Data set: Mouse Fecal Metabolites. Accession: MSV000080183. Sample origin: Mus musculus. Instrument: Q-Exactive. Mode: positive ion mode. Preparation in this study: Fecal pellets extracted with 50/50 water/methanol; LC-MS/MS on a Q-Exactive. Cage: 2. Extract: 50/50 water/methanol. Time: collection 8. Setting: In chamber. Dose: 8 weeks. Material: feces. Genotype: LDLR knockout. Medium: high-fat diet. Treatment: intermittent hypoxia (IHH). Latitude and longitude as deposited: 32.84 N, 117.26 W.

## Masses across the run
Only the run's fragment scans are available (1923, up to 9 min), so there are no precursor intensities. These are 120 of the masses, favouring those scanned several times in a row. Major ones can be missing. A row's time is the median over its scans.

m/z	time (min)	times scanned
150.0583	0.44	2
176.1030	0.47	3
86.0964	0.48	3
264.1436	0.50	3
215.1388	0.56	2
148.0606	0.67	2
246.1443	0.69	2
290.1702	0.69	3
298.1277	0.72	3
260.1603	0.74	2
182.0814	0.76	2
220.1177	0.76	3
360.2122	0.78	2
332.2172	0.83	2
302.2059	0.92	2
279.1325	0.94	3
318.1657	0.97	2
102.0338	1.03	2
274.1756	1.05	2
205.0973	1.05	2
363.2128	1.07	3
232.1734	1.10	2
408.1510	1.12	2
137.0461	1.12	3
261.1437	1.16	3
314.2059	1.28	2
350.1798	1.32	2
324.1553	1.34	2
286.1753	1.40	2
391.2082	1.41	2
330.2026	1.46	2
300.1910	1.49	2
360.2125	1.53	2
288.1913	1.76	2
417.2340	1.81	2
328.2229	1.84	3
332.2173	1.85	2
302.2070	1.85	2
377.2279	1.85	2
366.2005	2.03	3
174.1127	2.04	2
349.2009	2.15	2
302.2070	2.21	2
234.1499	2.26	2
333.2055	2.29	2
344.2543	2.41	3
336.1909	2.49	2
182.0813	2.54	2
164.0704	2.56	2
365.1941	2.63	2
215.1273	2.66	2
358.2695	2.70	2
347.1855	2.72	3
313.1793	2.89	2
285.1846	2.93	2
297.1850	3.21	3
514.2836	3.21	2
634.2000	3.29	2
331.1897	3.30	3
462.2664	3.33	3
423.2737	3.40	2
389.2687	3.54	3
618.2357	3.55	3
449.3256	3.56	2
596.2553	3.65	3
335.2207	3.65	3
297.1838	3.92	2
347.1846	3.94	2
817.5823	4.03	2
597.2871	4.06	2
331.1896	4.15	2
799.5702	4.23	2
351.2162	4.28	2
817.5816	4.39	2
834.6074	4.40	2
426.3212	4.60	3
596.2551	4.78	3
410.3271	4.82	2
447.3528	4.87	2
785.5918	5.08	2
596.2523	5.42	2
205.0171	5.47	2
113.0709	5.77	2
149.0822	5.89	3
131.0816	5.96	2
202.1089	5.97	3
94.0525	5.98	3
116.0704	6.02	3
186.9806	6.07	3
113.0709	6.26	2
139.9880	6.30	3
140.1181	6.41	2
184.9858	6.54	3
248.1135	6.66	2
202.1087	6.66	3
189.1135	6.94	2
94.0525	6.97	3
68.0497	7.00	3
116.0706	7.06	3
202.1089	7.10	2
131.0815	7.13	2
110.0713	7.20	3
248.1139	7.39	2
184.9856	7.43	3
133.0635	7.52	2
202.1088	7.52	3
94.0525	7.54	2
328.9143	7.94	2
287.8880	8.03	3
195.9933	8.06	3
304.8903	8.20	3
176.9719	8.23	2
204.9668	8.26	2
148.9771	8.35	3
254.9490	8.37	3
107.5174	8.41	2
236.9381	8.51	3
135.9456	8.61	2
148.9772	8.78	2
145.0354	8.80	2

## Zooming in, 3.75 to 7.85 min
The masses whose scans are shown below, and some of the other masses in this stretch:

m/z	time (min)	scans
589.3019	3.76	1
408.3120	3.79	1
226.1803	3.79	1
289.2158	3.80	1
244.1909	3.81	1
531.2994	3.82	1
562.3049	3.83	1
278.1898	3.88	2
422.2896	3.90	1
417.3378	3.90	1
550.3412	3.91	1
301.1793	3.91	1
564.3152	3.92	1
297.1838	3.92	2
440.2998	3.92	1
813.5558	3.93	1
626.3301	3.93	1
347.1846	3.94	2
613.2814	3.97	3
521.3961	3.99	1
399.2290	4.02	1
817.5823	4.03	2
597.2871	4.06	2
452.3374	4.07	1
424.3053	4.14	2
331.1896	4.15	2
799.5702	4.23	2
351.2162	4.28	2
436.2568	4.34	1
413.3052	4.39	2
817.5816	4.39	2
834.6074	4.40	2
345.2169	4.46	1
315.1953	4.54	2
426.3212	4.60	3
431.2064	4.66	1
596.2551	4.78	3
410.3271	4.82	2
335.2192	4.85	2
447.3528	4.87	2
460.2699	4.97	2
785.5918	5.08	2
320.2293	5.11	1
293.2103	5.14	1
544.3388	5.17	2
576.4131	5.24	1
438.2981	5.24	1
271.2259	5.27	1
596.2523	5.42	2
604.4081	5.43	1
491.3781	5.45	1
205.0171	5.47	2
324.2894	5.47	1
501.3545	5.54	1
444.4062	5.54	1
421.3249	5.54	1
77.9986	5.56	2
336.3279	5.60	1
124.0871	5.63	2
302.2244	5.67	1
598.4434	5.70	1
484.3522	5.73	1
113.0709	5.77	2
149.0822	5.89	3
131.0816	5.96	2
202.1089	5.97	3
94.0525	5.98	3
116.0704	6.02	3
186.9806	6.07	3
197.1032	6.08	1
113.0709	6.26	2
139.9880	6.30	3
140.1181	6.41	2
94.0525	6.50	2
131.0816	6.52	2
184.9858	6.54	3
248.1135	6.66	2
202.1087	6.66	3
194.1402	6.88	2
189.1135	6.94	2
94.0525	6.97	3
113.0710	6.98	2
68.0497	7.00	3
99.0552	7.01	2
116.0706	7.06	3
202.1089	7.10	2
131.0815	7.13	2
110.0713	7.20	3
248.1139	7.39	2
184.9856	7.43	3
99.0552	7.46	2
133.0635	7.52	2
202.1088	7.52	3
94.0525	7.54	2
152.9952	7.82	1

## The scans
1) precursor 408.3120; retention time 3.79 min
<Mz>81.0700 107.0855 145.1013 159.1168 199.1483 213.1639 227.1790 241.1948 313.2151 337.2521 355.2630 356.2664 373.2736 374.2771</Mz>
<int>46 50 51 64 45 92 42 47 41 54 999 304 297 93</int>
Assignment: Tentatively 7alpha-hydroxy-3-oxo-5beta-cholan-24-oate, CC(CCC(=O)O)C1CCC2C3C(O)CC4CC(=O)CCC4(C)C3CCC12C or a related isomer (C24H38O4, [M+NH4]+). Confidence 0.69. Class: Steroids and steroid derivatives.
Peaks: 373.2736 C24H37O3+; 355.2630 C24H35O2+; 337.2521 C24H33O+; 313.2151 C21H29O2+; 213.1639 C16H21+; 199.1483 C15H19+; 159.1168 C12H15+; 145.1013 C11H13+; 107.0855 C8H11+; 81.0700 C6H9+

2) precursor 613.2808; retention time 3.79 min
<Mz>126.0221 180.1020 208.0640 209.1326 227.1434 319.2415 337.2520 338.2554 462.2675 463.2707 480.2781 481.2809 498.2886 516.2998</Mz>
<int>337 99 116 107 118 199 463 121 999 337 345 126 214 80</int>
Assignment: Tentatively 3-Sulfocholyltaurine, CC(CCC(=O)NCCS(=O)(=O)O)C1CCC2C3C(O)CC4CC(OS(=O)(=O)O)CCC4(C)C3CC(O)C12C or a related isomer (C26H45NO10S2, [M+NH4]+). Confidence 0.52. Class: Steroids and steroid derivatives.
Peaks: 516.2998 C26H46NO7S+; 498.2886 C23H48NO6S2+; 227.1434 C16H19O+; 208.0640 C7H14NO4S+; 180.1020 C10H14NO2+; 126.0221 C2H8NO3S+
Chance of each structure for C26H45NO10S2 [M+NH4]+: 3-Sulfocholyltaurine, CC(CCC(=O)NCCS(=O)(=O)O)C1CCC2C3C(O)CC4CC(OS(=O)(=O)O)CCC4(C)C3CC(O)C12C 0.28; CC(CCC(=O)NCCS(=O)(=O)O)C1CCC2C3C(OS(=O)(=O)O)CC4CC(O)CCC4(C)C3CC(O)C12C 0.14; CC(CCC(=O)NCCS(=O)(=O)O)C1CCC2C3C(O)CC4CC(O)CCC4(C)C3CC(OS(=O)(=O)O)C12C (in silico) 0.03; none of these 0.55

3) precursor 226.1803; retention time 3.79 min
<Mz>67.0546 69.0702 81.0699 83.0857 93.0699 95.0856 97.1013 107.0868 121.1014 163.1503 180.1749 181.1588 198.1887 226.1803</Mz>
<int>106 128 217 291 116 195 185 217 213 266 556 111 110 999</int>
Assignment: The ion is C13H24NO2+. Confidence 1.00.
Peaks: 226.1803 C13H24NO2+ (precursor); 181.1588 C12H21O+; 180.1749 C12H22N+; 121.1014 C9H13+; 97.1013 C7H13+; 95.0856 C7H11+; 93.0699 C7H9+; 83.0857 C6H11+; 81.0699 C6H9+; 69.0702 C5H9+; 67.0546 C5H7+
Chance of each structure: 13-amino-13-oxotridecanoic acid, NC(=O)CCCCCCCCCCCC(=O)O as [M+H-H2O]+ (in silico) 0.09; azacyclotetradecane-2,14-dione, O=C1CCCCCCCCCCCC(=O)N1 as [M+H]+ 0.03; 12-(methylamino)-12-oxododecanoic acid, CNC(=O)CCCCCCCCCCC(=O)O as [M+H-H2O]+ 0.03; none of these 0.85

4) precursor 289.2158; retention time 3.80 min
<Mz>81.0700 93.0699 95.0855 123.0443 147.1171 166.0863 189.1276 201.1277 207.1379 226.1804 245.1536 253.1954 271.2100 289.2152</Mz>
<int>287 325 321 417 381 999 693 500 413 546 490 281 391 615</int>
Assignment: The ion is C19H29O2+. Confidence 0.98.
Peaks: 289.2152 C19H29O2+ (precursor); 253.1954 C19H25+; 245.1536 C16H21O2+; 207.1379 C13H19O2+; 201.1277 C14H17O+; 189.1276 C13H17O+; 147.1171 C11H15+; 123.0443 C7H7O2+; 95.0855 C7H11+; 93.0699 C7H9+; 81.0700 C6H9+

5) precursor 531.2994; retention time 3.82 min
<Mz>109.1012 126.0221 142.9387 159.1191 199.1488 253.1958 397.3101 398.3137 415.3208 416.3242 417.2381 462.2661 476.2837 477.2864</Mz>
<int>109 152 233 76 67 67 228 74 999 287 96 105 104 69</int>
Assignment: Best ion formula, uncertain: C27H47O8S+. This ion alone may not settle the call.

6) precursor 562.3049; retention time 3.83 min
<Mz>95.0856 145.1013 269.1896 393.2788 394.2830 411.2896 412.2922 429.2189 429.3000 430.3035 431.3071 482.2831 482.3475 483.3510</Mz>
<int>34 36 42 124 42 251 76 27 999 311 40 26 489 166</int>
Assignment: The ion is C27H48NO9S+. This scan alone may not settle the call.

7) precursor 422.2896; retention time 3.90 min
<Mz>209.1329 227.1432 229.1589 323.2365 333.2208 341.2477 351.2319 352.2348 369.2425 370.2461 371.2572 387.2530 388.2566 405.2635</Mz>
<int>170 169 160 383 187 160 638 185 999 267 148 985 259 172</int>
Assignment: Tentatively 3a-7,12-diketo-cholanic-acid, CC(CCC(=O)O)C1CCC2C3C(=O)CC4CC(O)CCC4(C)C3CC(=O)C12C or a related isomer (C24H36O5, [M+NH4]+). Confidence 0.66. Class: Steroids and steroid derivatives.
Peaks: 405.2635 C24H37O5+; 387.2530 C24H35O4+; 369.2425 C24H33O3+; 351.2319 C24H31O2+; 341.2477 C23H33O2+; 333.2208 C24H29O+; 323.2365 C23H31O+; 229.1589 C16H21O+; 227.1432 C16H19O+; 209.1329 C16H17+
Chance of each structure for C24H36O5 [M+NH4]+: 3a-7,12-diketo-cholanic-acid, CC(CCC(=O)O)C1CCC2C3C(=O)CC4CC(O)CCC4(C)C3CC(=O)C12C 0.34; 3alpha-Hydroxy-1,7-dioxo-5beta-cholan-24-oic Acid, CC(CCC(=O)O)C1CCC2C3C(=O)CC4CC(O)CC(=O)C4(C)C3CCC12C 0.05; CC(CCC(=O)O)C1CCC2C3CC(=O)C4CC(=O)CCC4(C)C3CC(O)C12C 0.03; none of these 0.58

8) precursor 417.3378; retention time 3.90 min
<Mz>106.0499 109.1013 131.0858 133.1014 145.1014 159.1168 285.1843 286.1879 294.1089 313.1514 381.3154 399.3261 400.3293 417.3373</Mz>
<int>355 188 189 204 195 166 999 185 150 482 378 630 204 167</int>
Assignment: Ion C27H45O3+, likely [M+H-2H2O]+ of C27H48O5; structure open. Confidence 0.84.
Peaks: 417.3373 C27H45O3+ (precursor); 399.3261 C27H43O2+; 381.3154 C27H41O+; 159.1168 C12H15+; 145.1014 C11H13+; 133.1014 C10H13+; 131.0858 C10H11+; 109.1013 C8H13+
Chance of each structure for C27H48O5 [M+H-2H2O]+: CC(CO)CC(O)CC(C)C1CCC2C3C(O)CC4CC(O)CCC4(C)C3CC(O)C12C 0.06; Latimerol, CC(CCCC(CO)CO)C1CCC2C3C(O)CC4CC(O)CCC4(C)C3CC(O)C12C 0.05; 5beta-Bufol, CC(CCCC(C)(O)CO)C1CCC2C3C(O)CC4CC(O)CCC4(C)C3CC(O)C12C 0.04; none of these 0.85

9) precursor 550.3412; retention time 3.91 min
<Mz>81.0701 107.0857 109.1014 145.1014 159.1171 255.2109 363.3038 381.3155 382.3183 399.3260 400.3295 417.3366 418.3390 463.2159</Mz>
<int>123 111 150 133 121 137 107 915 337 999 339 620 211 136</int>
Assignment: Ion C27H52NO8S+, likely [M+NH4]+ of C27H48O8S; structure open.

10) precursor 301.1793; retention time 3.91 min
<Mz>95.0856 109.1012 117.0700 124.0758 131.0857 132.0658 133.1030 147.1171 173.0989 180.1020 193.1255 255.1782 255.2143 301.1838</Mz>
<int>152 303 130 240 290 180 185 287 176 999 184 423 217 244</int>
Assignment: Best ion formula, uncertain: C19H25O3+. This ion alone may not settle the call. Much of the strong signal is not assigned to this ion.

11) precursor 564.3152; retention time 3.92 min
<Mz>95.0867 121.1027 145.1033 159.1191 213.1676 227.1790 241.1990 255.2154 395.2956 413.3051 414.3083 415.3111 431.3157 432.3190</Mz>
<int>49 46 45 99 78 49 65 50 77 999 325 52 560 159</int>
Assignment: Ion C27H50NO9S+, likely [M+NH4]+ of C27H46O9S; structure open.

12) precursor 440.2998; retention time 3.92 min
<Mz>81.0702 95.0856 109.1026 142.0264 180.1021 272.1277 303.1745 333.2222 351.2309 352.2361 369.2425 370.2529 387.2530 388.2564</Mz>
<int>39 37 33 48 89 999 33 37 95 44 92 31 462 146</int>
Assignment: Ion C24H42NO6+, likely [M+NH4]+ of C24H38O6; structure open. Confidence 0.92. Class: Steroids and steroid derivatives. This scan alone may not settle the call.
Peaks: 387.2530 C24H35O4+; 369.2425 C24H33O3+; 351.2309 C24H31O2+; 272.1277 C13H20O6+•; 180.1021 C10H14NO2+
Chance of each structure for C24H38O6 [M+NH4]+: CC(CCC(=O)O)C1CCC2C3C(=O)C(O)C4CC(O)CCC4(C)C3CC(O)C12C 0.07; CC(CCC(=O)O)C1CCC2C3C(O)CC4CC(O)CCC4(C)C3C(O)C(=O)C12C 0.04; none of these 0.89

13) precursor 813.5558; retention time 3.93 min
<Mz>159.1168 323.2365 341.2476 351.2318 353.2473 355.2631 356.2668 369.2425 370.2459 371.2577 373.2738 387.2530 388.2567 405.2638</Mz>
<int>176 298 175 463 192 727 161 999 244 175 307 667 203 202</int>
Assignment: Best ion formula, uncertain: C48H77O10+. Confidence 0.79.
Peaks: 405.2638 C24H37O5+; 387.2530 C24H35O4+; 373.2738 C24H37O3+; 371.2577 C24H35O3+; 369.2425 C24H33O3+; 355.2631 C24H35O2+; 353.2473 C24H33O2+; 351.2318 C24H31O2+; 341.2476 C23H33O2+; 323.2365 C23H31O+; 159.1168 C12H15+

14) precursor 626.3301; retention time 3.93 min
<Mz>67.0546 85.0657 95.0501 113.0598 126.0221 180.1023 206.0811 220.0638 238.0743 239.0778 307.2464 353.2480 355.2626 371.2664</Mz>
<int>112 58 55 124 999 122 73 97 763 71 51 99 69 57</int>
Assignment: Low-mass fragments fit 95.0501 C6H7O+, 85.0657 C5H9O+, 67.0546 C5H7+. No confident formula. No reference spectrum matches.

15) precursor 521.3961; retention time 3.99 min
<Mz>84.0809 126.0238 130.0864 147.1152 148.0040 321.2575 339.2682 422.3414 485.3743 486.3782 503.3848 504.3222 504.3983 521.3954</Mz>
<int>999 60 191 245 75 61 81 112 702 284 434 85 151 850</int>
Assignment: Ion C30H53N2O5+, likely [M+H]+ of C30H52N2O5; structure open. Confidence 0.94. Class: Steroids and steroid derivatives.
Peaks: 521.3954 C30H53N2O5+ (precursor); 503.3848 C30H51N2O4+; 485.3743 C30H49N2O3+; 422.3414 C29H44NO+; 130.0864 C6H12NO2+; 84.0809 C5H10N+

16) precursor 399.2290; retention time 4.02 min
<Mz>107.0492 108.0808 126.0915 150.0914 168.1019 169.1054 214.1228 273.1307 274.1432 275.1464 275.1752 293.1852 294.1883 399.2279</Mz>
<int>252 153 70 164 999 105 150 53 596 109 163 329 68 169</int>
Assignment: Ion C23H31N2O4+, likely [M+H]+ of C23H30N2O4; structure open. Confidence 0.83.
Peaks: 399.2279 C23H31N2O4+ (precursor); 293.1852 C16H25N2O3+; 275.1752 C16H23N2O2+; 274.1432 C16H20NO3+; 214.1228 C14H16NO+; 168.1019 C9H14NO2+; 150.0914 C9H12NO+; 126.0915 C7H12NO+; 108.0808 C7H10N+; 107.0492 C7H7O+

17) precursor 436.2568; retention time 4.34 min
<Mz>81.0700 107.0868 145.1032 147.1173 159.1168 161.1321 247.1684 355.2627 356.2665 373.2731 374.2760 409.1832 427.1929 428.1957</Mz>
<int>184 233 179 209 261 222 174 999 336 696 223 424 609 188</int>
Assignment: Low-mass fragments fit 161.1321 C12H17+, 159.1168 C12H15+, 147.1173 C11H15+, 107.0868 C8H11+, 81.0700 C6H9+. No confident formula. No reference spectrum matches.

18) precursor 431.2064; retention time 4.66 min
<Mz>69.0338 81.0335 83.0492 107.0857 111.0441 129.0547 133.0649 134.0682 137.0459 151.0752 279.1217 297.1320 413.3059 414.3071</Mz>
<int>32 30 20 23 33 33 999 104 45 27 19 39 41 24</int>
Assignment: Ion C24H31O7+, likely [M+H]+ of C24H30O7; structure open. Confidence 0.91. Class: Benzene and substituted derivatives.
Peaks: 133.0649 C9H9O+

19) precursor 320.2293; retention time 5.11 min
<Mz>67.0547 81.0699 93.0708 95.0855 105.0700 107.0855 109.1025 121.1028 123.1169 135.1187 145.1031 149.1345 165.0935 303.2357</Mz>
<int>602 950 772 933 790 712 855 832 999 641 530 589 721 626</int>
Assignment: The ion is C20H31O3+. The selected precursor is its M+1 isotope peak.

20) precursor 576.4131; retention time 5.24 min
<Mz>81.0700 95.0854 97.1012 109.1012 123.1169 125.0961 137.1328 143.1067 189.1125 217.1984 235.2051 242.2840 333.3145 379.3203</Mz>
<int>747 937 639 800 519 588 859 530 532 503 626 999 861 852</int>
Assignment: Best ion formula, uncertain: C30H58NO9+. Confidence 0.70.
Peaks: 379.3203 C24H43O3+; 333.3145 C23H41O+; 242.2840 C16H36N+; 235.2051 C16H27O+; 189.1125 C9H17O4+; 143.1067 C8H15O2+; 137.1328 C10H17+; 125.0961 C8H13O+; 123.1169 C9H15+; 109.1012 C8H13+; 97.1012 C7H13+; 95.0854 C7H11+; 81.0700 C6H9+

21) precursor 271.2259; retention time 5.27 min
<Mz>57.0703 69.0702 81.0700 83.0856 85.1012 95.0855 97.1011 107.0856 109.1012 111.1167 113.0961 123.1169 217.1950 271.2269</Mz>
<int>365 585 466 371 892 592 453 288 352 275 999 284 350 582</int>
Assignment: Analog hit: 8-hydroxy-8-(3-octyloxiran-2-yl)octanoic acid | CCCCCCCCC1OC1C(O)CCCCCCC(=O)O | [M+H-H2O]+ | delta -26.0157 | -C2H2. Ion formula C16H31O3+. The formula is firmer than the structure.
Peaks: 271.2269 C16H31O3+ (precursor); 217.1950 C16H25+; 123.1169 C9H15+; 111.1167 C8H15+; 109.1012 C8H13+; 107.0856 C8H11+; 97.1011 C7H13+; 95.0855 C7H11+; 85.1012 C6H13+; 83.0856 C6H11+; 81.0700 C6H9+; 69.0702 C5H9+; 57.0703 C4H9+

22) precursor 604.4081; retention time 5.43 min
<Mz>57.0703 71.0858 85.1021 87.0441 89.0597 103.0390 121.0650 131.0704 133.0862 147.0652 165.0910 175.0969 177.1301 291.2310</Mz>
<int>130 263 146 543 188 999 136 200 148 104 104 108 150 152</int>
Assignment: Tentatively CCCCCCCCCc1ccc(OCCOCCOCCOCCOCCOCCOCCOCC(=O)O)cc1 or a related isomer (C31H54O10, [M+NH4]+). Confidence 0.52. Class: Phenol ethers.
Peaks: 291.2310 C19H31O2+; 175.0969 C8H15O4+; 165.0910 C10H13O2+; 147.0652 C6H11O4+; 133.0862 C6H13O3+; 131.0704 C6H11O3+; 121.0650 C8H9O+; 103.0390 C4H7O3+; 89.0597 C4H9O2+; 87.0441 C4H7O2+; 85.1021 C6H13+; 71.0858 C5H11+; 57.0703 C4H9+
Chance of each structure for C31H54O10 [M+NH4]+: CCCCCCCCCc1ccc(OCCOCCOCCOCCOCCOCCOCCOCC(=O)O)cc1 0.39; CCC(C)CCC(CC)c1ccc(OCCOCCOCCOCCOCCOCCOCCOCC(=O)O)cc1 0.05; CCCCCCC(C)(C)c1ccc(OCCOCCOCCOCCOCCOCCOCCOCC(=O)O)cc1 (in silico) 0.03; none of these 0.53

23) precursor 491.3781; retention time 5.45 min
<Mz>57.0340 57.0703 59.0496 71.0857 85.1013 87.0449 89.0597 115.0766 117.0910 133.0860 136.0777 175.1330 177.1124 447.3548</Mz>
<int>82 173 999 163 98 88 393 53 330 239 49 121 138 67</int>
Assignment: Low-mass fragments fit 115.0766 C6H11O2+, 89.0597 C4H9O2+, 87.0449 C4H7O2+, 85.1013 C6H13+, 71.0857 C5H11+, 59.0496 C3H7O+, 57.0703 C4H9+, 57.0340 C3H5O+. Often a marker: 89.0597 (polyethylene glycol unit); isomers are possible. No confident formula. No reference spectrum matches.

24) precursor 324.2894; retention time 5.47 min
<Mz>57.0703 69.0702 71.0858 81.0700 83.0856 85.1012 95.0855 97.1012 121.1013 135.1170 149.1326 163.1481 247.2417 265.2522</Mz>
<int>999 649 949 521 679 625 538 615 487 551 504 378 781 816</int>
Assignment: The ion is C20H38NO2+. Confidence 0.98.
Peaks: 265.2522 C18H33O+; 247.2417 C18H31+; 163.1481 C12H19+; 149.1326 C11H17+; 135.1170 C10H15+; 121.1013 C9H13+; 97.1012 C7H13+; 95.0855 C7H11+; 85.1012 C6H13+; 83.0856 C6H11+; 81.0700 C6H9+; 71.0858 C5H11+; 69.0702 C5H9+; 57.0703 C4H9+

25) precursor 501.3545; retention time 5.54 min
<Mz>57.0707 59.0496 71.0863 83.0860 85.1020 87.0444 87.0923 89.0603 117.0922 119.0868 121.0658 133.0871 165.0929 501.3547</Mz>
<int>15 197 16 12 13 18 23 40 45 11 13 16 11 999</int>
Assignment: Ion C29H50NaO5+, likely [M+Na]+ of C29H50O5; structure open. Confidence 0.91. Class: Prenol lipids. This ion alone may not settle the call.
Peaks: 501.3547 C29H50NaO5+ (precursor); 121.0658 C8H9O+; 119.0868 C9H11+; 117.0922 C6H13O2+; 87.0444 C4H7O2+; 85.1020 C6H13+; 83.0860 C6H11+; 71.0863 C5H11+; 59.0496 C3H7O+; 57.0707 C4H9+

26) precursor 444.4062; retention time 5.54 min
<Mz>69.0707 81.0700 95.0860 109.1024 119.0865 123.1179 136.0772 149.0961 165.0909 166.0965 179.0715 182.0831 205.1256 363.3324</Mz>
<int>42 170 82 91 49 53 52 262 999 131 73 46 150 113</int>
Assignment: Low-mass fragments fit 123.1179 C9H15+, 109.1024 C8H13+, 95.0860 C7H11+, 81.0700 C6H9+. Candidate ion formulas, none certain: C26H54NO4+, score 0.32. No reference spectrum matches.

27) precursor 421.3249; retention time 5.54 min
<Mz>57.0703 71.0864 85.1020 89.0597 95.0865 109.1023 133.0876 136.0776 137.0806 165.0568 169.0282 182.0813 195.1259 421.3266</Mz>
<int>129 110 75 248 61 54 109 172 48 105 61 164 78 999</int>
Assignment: Low-mass fragments fit 109.1023 C8H13+, 95.0865 C7H11+, 89.0597 C4H9O2+, 85.1020 C6H13+, 71.0864 C5H11+, 57.0703 C4H9+. Often a marker: 89.0597 (polyethylene glycol unit); isomers are possible. No confident formula. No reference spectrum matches.

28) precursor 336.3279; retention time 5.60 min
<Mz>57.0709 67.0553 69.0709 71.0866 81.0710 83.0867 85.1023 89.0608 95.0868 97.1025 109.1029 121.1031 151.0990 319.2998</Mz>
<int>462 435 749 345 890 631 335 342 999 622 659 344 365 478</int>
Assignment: The ion is C22H42NO+. Confidence 0.99.
Peaks: 319.2998 C22H39O+; 95.0868 C7H11+; 85.1023 C6H13+; 83.0867 C6H11+; 81.0710 C6H9+; 71.0866 C5H11+; 69.0709 C5H9+; 67.0553 C5H7+; 57.0709 C4H9+

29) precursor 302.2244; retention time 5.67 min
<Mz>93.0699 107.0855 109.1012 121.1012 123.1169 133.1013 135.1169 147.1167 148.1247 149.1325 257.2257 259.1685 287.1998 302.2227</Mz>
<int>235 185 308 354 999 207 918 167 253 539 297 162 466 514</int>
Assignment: Low-mass fragments fit 149.1325 C11H17+, 147.1167 C11H15+, 135.1169 C10H15+, 133.1013 C10H13+, 123.1169 C9H15+, 121.1012 C9H13+, 109.1012 C8H13+, 107.0855 C8H11+, 93.0699 C7H9+. Candidate ion formulas, none certain: C16H33NO2P+, score 0.49. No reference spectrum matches.

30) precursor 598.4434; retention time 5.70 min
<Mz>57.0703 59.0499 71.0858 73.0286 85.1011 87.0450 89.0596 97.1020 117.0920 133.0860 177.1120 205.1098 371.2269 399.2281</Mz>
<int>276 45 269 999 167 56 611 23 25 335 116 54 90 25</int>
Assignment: Low-mass fragments fit 89.0596 C4H9O2+, 87.0450 C4H7O2+, 85.1011 C6H13+, 73.0286 C3H5O2+, 71.0858 C5H11+, 57.0703 C4H9+. Often a marker: 89.0596 (polyethylene glycol unit); isomers are possible. No confident formula. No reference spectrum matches.

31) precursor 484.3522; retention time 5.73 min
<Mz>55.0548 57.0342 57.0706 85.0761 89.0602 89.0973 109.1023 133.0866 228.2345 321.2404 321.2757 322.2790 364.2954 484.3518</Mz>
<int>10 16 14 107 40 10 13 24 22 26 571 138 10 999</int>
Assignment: Low-mass fragments fit 89.0602 C4H9O2+, 85.0761 C4H9N2+. No confident formula. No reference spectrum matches.

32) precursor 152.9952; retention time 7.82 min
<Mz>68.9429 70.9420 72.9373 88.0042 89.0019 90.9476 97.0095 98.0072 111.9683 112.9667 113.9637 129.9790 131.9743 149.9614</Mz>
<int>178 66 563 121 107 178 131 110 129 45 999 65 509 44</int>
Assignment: Reads as inorganic or metal-containing ion. Confidence 0.80.

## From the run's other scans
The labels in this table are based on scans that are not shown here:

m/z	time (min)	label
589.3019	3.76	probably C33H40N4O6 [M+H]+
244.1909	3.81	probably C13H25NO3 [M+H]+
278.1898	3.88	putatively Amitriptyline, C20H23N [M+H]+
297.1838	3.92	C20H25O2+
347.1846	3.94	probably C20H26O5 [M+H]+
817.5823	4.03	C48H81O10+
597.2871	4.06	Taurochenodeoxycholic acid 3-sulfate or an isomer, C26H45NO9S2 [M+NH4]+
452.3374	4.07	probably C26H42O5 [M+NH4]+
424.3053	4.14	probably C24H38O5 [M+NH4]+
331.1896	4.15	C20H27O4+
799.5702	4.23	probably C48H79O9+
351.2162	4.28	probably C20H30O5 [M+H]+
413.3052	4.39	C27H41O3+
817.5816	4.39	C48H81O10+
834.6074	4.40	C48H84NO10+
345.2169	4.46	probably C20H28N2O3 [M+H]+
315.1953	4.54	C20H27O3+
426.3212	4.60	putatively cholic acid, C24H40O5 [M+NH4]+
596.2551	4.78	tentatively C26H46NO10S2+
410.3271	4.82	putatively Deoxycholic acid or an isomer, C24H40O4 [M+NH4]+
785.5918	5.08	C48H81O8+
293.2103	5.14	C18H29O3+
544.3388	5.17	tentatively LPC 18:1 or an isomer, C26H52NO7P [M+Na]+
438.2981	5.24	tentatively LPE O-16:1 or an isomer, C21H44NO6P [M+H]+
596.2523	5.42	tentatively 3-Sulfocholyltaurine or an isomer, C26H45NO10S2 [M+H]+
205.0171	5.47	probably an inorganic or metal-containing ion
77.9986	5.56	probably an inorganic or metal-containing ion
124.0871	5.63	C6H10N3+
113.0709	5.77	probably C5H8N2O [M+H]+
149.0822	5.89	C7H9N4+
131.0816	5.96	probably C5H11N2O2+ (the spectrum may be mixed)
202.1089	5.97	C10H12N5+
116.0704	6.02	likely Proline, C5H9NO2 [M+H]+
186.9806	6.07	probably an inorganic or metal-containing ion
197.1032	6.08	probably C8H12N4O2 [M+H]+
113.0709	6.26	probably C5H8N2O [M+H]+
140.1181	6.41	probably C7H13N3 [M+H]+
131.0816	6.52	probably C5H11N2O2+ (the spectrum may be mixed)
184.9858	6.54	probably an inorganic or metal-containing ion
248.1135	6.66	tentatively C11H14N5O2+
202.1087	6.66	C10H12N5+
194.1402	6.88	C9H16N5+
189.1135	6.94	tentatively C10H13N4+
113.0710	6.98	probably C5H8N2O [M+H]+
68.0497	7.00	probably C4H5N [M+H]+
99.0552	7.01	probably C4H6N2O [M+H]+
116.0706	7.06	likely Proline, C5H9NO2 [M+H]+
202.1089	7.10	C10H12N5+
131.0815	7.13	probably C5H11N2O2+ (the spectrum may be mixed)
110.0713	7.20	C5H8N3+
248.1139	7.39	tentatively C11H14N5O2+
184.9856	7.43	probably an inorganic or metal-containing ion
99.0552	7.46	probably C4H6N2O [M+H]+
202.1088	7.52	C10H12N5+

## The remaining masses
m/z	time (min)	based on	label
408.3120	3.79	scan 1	tentatively 7alpha-hydroxy-3-oxo-5beta-cholan-24-oate or an isomer, C24H38O4 [M+NH4]+
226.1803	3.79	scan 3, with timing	probably [M+H-H2O]+ of the molecule that gives 244.1909 (C13H25NO3)
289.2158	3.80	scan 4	C19H29O2+
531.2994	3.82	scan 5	tentatively C27H47O8S+
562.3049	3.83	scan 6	probably C27H48NO9S+
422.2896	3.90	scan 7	tentatively 3a-7,12-diketo-cholanic-acid or an isomer, C24H36O5 [M+NH4]+
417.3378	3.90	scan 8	probably C27H48O5 [M+H-2H2O]+
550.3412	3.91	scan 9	probably C27H48O8S [M+NH4]+
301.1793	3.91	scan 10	tentatively C19H25O3+ (the spectrum may be mixed)
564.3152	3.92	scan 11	probably C27H46O9S [M+NH4]+
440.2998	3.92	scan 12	probably C24H38O6 [M+NH4]+
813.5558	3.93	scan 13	tentatively C48H77O10+
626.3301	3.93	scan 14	unknown
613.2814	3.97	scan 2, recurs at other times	tentatively 3-Sulfocholyltaurine or an isomer, C26H45NO10S2 [M+NH4]+ (perhaps background, or a peak's tail)
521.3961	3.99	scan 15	probably C30H52N2O5 [M+H]+
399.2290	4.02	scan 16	probably C23H30N2O4 [M+H]+
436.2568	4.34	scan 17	unknown
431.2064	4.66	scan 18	probably C24H30O7 [M+H]+
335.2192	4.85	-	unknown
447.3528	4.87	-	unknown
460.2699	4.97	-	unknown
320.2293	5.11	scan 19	perhaps an isotope peak of C20H31O3+
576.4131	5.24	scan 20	tentatively C30H58NO9+
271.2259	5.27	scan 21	C16H31O3+
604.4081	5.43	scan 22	tentatively CCCCCCCCCc1ccc(OCCOCCOCCOCCOCCOCCOCCOCC(=O)O)cc1 or an isomer, C31H54O10 [M+NH4]+, usually a lab contaminant
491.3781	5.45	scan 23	unknown
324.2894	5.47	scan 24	C20H38NO2+
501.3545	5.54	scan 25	probably C29H50O5 [M+Na]+
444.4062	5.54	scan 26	unknown
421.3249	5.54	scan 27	unknown
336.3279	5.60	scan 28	C22H42NO+
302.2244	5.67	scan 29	unknown
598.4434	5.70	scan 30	unknown
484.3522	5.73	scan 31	unknown
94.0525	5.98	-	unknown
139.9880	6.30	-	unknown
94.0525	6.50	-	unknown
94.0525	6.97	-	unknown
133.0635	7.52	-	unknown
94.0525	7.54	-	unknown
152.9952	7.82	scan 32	probably an inorganic or metal-containing ion

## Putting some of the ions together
- At 3.81 min, 2 masses probably come from one molecule, C13H25NO3: 244.1909 [M+H]+ and 226.1803 [M+H-H2O]+.